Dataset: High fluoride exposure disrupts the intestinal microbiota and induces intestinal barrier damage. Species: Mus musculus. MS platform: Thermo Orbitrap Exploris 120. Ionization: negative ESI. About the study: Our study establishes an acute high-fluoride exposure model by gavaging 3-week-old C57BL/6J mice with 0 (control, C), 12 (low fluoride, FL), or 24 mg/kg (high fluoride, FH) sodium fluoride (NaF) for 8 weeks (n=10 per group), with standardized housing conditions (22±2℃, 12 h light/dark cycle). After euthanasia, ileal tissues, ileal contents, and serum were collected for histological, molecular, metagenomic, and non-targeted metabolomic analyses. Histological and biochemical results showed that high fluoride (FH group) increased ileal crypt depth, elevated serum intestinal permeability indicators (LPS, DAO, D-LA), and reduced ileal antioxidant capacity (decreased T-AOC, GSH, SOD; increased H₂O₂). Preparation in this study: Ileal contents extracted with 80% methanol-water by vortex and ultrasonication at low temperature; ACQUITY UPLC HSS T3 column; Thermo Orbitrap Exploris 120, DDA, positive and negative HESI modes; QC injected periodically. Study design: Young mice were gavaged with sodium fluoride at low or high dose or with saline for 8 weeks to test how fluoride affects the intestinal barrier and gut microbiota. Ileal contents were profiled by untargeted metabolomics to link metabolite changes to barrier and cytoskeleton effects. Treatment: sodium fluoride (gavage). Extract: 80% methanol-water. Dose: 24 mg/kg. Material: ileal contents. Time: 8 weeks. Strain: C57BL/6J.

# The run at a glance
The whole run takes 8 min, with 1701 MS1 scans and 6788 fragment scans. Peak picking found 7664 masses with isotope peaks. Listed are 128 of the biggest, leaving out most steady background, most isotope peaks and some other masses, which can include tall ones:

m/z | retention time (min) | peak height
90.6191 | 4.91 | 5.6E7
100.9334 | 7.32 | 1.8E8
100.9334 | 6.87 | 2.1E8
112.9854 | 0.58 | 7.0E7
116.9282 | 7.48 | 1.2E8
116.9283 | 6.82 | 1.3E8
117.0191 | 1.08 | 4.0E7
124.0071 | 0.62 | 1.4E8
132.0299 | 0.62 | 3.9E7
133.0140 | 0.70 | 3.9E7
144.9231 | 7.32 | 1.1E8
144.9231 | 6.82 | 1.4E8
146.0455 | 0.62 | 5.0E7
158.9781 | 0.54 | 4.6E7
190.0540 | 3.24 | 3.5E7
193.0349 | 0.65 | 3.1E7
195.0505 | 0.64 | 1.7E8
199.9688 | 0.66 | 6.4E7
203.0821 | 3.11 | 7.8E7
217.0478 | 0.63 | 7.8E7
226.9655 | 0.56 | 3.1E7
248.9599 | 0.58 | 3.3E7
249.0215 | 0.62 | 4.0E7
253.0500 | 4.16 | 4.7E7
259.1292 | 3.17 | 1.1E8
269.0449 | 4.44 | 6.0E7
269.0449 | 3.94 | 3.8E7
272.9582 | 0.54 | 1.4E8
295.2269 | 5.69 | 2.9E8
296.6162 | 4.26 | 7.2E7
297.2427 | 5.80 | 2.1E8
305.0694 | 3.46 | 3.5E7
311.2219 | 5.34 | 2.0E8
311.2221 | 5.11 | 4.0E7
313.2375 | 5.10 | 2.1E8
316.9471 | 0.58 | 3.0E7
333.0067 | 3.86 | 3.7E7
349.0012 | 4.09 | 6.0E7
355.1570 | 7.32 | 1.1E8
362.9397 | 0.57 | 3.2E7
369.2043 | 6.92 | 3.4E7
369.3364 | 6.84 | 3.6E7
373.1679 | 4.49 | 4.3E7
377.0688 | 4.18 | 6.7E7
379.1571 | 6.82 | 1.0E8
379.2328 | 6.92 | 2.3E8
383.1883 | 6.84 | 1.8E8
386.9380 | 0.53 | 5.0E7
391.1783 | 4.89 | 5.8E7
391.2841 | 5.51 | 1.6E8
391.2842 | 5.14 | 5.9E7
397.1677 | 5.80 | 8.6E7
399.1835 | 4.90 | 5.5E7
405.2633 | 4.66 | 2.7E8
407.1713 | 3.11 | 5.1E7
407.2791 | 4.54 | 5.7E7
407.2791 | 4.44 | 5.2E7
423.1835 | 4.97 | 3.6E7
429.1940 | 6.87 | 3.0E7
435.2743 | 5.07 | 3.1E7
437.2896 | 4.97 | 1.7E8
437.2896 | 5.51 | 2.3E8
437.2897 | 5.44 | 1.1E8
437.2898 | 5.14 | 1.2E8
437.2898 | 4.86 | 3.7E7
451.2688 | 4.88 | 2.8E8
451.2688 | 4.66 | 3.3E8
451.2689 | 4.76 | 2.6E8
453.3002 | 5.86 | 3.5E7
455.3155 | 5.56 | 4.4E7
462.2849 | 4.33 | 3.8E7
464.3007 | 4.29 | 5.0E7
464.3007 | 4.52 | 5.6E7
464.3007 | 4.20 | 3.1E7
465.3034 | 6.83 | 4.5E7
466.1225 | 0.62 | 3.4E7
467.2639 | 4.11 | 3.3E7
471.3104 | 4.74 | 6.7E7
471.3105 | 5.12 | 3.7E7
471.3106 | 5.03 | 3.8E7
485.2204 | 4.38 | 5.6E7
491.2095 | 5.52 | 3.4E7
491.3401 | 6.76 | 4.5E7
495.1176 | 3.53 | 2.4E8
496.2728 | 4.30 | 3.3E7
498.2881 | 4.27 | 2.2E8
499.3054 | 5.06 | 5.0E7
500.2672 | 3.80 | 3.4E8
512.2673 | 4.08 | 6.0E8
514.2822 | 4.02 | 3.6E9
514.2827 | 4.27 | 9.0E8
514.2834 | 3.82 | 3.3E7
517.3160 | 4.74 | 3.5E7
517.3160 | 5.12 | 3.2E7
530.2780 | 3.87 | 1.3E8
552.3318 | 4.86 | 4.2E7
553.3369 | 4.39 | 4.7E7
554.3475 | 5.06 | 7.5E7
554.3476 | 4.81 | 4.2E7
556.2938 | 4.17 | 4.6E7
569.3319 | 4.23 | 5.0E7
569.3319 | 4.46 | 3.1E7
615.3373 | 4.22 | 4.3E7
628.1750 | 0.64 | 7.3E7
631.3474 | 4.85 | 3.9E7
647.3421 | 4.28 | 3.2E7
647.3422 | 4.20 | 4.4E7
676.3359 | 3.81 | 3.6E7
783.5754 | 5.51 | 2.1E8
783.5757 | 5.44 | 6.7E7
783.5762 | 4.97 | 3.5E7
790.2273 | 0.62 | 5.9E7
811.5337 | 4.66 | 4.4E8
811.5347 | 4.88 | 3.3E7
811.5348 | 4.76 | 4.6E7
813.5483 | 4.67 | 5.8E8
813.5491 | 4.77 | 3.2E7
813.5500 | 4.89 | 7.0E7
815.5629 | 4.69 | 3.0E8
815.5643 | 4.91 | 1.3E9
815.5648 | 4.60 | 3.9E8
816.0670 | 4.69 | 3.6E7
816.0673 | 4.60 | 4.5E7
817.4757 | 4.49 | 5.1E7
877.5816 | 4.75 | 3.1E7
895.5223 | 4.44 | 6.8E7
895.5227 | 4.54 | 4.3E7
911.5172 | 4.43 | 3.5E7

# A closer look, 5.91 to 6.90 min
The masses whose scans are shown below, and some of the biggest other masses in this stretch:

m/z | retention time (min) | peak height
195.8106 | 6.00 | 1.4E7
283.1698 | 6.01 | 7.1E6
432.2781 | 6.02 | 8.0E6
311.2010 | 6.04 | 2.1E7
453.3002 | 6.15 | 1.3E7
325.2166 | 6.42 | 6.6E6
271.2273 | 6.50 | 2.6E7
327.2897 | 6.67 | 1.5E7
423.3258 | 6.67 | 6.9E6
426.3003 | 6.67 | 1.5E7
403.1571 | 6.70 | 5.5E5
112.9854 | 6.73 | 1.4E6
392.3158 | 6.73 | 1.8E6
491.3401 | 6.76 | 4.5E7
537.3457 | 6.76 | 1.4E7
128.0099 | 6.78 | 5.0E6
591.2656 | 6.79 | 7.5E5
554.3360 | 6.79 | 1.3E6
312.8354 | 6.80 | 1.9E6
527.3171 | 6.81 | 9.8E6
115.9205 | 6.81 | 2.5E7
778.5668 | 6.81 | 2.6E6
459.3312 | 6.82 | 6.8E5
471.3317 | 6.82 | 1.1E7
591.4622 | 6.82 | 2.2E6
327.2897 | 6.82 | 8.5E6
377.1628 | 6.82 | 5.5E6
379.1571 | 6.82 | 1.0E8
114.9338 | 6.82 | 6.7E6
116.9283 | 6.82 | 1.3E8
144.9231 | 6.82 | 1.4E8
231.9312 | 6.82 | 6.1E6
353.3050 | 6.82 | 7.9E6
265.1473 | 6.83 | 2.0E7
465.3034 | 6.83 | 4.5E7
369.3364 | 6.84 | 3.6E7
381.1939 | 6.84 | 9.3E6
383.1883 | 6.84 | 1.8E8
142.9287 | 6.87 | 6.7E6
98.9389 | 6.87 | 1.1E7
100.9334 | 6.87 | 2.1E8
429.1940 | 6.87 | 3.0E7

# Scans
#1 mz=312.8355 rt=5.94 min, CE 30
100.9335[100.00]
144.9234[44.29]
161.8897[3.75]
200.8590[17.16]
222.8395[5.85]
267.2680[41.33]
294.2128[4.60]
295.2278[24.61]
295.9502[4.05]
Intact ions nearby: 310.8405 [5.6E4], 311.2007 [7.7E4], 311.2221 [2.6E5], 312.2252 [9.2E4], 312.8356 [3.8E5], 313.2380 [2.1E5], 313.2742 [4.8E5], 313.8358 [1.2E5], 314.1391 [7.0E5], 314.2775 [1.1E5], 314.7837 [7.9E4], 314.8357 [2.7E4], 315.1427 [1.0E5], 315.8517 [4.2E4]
Likely inorganic or metal-containing ion. The spectrum may be mixed.

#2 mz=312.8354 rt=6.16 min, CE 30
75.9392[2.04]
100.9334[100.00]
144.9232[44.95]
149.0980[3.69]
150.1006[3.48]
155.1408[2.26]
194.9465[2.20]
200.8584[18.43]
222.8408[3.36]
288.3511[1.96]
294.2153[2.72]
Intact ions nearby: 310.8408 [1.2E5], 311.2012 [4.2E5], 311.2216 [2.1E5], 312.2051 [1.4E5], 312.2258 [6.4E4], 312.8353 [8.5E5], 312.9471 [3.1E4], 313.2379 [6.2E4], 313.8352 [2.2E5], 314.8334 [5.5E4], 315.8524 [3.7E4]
Likely inorganic or metal-containing ion.

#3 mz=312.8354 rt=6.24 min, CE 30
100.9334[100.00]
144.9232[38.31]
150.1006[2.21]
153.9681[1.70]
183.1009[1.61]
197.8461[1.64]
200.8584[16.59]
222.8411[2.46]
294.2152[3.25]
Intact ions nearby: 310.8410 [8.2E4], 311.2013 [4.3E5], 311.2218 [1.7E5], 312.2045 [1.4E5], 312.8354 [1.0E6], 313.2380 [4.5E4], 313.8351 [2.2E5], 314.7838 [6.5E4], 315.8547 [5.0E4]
Likely inorganic or metal-containing ion.

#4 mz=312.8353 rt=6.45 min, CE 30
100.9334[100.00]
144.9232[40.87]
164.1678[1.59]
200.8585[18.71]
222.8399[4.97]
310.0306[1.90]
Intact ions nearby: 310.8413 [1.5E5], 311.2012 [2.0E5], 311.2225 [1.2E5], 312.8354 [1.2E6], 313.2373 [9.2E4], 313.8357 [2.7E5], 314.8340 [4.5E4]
Likely inorganic or metal-containing ion.

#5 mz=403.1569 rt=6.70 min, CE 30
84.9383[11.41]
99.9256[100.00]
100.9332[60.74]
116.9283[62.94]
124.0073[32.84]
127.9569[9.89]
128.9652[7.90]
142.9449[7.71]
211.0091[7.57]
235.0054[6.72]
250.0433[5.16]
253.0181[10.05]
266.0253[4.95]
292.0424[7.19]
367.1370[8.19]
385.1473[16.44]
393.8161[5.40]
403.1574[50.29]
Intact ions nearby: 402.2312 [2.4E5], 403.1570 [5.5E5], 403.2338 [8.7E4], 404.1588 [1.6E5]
Reads as iron adduct ion (FeC18H34NO3Cl-).

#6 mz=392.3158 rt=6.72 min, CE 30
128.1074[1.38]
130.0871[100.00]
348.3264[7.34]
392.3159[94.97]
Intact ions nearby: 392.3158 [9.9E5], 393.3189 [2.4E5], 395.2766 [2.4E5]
Likely the lipid FA 18:2 amide of leucine (C24H43NO3, [M-H]-).
Peaks: 130.0871 C6H12NO2- | 348.3264 C23H42NO- (CO2 lost) | 392.3159 precursor

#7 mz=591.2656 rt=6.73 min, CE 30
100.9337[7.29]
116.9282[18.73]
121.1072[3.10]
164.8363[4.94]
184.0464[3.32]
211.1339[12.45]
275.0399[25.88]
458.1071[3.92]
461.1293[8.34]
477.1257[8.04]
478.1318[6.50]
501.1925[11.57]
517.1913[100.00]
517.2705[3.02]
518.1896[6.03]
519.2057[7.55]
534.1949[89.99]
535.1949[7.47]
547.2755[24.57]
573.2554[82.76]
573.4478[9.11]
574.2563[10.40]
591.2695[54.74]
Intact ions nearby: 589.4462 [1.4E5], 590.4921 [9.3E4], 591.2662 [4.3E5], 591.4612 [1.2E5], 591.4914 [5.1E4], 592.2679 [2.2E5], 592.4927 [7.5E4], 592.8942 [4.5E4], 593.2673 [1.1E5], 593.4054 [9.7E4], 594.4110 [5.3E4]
Neutral losses: H2O to 573.2554, CO2 to 547.2755. No formula scored well. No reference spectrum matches.

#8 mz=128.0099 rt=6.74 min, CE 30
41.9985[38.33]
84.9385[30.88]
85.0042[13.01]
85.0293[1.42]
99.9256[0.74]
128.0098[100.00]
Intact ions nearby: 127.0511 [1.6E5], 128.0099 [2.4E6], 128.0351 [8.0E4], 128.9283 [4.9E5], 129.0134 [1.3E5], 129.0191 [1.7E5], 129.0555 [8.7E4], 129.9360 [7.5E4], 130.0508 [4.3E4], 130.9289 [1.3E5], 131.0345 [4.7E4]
Ion formula C3H2N3O3-; adduct and structure open.
Peaks: 41.9985 CNO- (C2H2N2O2 lost) | 85.0042 C2HN2O2- (HNCO lost) | 128.0098 precursor

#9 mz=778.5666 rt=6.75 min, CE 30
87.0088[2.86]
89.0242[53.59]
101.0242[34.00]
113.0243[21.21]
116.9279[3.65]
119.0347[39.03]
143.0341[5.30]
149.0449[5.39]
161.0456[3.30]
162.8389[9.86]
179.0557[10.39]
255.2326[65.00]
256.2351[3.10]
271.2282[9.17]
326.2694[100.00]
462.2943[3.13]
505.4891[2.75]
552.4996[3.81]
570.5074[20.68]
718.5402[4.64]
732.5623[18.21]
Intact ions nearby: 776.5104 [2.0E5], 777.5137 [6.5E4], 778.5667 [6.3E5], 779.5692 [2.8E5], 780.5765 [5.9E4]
Ion formula C41H80NO12-; adduct and structure open.
Peaks: 89.0242 C3H5O3- | 101.0242 C4H5O3- | 113.0243 C5H5O3- | 119.0347 C4H7O4- | 143.0341 C6H7O4- | 149.0449 C5H9O5- | 179.0557 C6H11O6- | 255.2326 C16H31O2- | 271.2282 C16H31O3- | 326.2694 C19H36NO3- | 732.5623 C40H78NO10- (CH2O2 lost)

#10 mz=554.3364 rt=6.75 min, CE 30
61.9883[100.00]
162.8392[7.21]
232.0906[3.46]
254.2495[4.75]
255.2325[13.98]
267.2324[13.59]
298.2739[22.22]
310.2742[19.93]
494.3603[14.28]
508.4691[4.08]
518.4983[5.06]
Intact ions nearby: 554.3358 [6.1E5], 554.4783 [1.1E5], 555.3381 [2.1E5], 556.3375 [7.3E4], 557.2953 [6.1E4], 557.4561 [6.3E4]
Formula candidates: C26H54NO7P2- 0.85. Under C26H54NO7P2-: assigned product ions: 310.2742 C19H36NO2-, 298.2739 C18H36NO2-, 267.2324 C17H31O2-, 255.2325 C16H31O2-. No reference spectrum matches.

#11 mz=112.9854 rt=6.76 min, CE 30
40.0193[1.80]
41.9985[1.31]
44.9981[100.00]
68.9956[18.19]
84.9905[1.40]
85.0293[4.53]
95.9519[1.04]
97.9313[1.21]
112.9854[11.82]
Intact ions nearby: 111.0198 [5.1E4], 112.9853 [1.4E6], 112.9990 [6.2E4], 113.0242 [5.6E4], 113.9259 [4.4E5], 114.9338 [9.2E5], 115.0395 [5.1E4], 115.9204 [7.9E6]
Ion formula C2F3O2-; adduct and structure open. Some main peaks are unassigned, so the spectrum may be mixed.

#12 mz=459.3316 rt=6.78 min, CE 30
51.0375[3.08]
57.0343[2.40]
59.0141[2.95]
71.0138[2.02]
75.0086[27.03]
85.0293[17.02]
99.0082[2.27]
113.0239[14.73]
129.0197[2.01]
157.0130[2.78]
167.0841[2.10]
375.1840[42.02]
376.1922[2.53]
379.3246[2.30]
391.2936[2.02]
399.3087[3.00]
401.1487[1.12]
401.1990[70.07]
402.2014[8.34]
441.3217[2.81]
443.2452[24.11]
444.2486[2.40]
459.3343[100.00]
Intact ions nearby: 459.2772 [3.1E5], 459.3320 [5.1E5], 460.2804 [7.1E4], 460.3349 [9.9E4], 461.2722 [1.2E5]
Fragments with one fitting formula: 113.0239 C5H5O3-, 85.0293 C4H5O2-, 75.0086 C2H3O3-. No formula scored well. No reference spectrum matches.

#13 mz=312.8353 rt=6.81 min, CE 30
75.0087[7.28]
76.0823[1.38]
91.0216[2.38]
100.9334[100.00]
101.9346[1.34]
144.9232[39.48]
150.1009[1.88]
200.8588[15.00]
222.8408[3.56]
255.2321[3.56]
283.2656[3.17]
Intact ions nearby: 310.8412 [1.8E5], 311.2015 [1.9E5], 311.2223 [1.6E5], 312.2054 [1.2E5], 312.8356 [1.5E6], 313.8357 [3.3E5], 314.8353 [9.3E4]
Likely inorganic or metal-containing ion.

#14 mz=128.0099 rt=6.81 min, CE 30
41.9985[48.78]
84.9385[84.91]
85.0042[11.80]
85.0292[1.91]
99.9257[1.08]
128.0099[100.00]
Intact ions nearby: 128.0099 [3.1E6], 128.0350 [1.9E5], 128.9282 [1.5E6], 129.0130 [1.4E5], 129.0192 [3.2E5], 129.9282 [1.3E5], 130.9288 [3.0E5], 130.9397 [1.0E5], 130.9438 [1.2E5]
Ion formula C3H2N3O3-; adduct and structure open.

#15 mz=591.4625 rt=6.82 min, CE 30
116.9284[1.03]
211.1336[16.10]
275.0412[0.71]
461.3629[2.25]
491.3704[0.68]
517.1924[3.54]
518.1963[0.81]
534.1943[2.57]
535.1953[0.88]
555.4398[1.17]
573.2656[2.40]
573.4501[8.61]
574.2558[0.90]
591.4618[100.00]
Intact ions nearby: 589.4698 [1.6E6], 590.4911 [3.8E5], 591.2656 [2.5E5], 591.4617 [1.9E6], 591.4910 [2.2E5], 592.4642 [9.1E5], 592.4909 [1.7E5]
Formula candidates: C36H63O6- 0.92. Top candidate: [M-H]- of C36H64O6. Under C36H63O6-: fragments: 573.4501 C36H61O5-, 555.4398 C36H59O4-, 461.3629 C29H49O4-, 211.1336 C12H19O3-. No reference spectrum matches.

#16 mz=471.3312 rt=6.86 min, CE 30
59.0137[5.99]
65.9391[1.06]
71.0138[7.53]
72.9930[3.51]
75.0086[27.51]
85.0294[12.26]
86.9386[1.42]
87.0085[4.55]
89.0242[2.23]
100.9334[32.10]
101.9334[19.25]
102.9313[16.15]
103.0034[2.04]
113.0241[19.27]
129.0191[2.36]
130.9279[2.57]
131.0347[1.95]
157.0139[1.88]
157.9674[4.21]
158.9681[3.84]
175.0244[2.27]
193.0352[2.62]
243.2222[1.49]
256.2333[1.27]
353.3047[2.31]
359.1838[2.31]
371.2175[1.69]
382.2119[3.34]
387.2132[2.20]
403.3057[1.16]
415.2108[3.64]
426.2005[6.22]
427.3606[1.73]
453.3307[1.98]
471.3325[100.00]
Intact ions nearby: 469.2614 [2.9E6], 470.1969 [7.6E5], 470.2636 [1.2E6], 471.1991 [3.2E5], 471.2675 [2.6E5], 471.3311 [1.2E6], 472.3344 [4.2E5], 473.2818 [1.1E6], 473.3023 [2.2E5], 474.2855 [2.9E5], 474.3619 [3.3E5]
Fragments with one fitting formula: 157.0139 C6H5O5-, 131.0347 C5H7O4-, 129.0191 C5H5O4-, 113.0241 C5H5O3-, 103.0034 C3H3O4-, 89.0242 C3H5O3-, 87.0085 C3H3O3-, 85.0294 C4H5O2-, 75.0086 C2H3O3-, 72.9930 C2HO3-, 71.0138 C3H3O2-, 59.0137 C2H3O2-. No formula scored well. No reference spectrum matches.

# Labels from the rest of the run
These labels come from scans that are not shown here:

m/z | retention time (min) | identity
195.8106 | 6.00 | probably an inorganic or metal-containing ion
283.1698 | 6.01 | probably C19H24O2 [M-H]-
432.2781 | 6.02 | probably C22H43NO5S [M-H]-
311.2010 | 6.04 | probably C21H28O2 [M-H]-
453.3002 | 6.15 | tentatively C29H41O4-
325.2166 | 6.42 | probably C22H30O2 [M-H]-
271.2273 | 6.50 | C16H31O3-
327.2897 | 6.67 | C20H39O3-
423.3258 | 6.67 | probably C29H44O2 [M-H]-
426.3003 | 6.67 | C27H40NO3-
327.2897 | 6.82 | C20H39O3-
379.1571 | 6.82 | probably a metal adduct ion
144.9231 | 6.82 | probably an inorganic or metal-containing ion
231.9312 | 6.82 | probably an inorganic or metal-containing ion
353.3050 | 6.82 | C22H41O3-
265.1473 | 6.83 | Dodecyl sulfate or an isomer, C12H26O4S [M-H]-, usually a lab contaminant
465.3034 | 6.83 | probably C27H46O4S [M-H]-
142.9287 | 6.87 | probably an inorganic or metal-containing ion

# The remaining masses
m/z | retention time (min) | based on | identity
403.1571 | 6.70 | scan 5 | probably an iron adduct ion
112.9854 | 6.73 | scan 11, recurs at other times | probably C2F3O2- (the spectrum may be mixed) (perhaps background, or a peak's tail)
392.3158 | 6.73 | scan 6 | likely FA 18:2 amide of leucine, C24H43NO3 [M-H]-
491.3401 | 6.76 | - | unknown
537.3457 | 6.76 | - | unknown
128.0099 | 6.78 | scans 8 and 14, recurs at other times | C3H2N3O3- (perhaps background, or a peak's tail)
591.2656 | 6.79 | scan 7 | unknown
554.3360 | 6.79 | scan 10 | unknown
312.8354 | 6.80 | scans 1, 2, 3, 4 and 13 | probably an inorganic or metal-containing ion
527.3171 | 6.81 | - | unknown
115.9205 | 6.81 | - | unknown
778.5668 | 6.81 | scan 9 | C41H80NO12-
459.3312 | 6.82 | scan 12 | unknown
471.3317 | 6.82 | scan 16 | unknown
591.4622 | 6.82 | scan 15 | unknown
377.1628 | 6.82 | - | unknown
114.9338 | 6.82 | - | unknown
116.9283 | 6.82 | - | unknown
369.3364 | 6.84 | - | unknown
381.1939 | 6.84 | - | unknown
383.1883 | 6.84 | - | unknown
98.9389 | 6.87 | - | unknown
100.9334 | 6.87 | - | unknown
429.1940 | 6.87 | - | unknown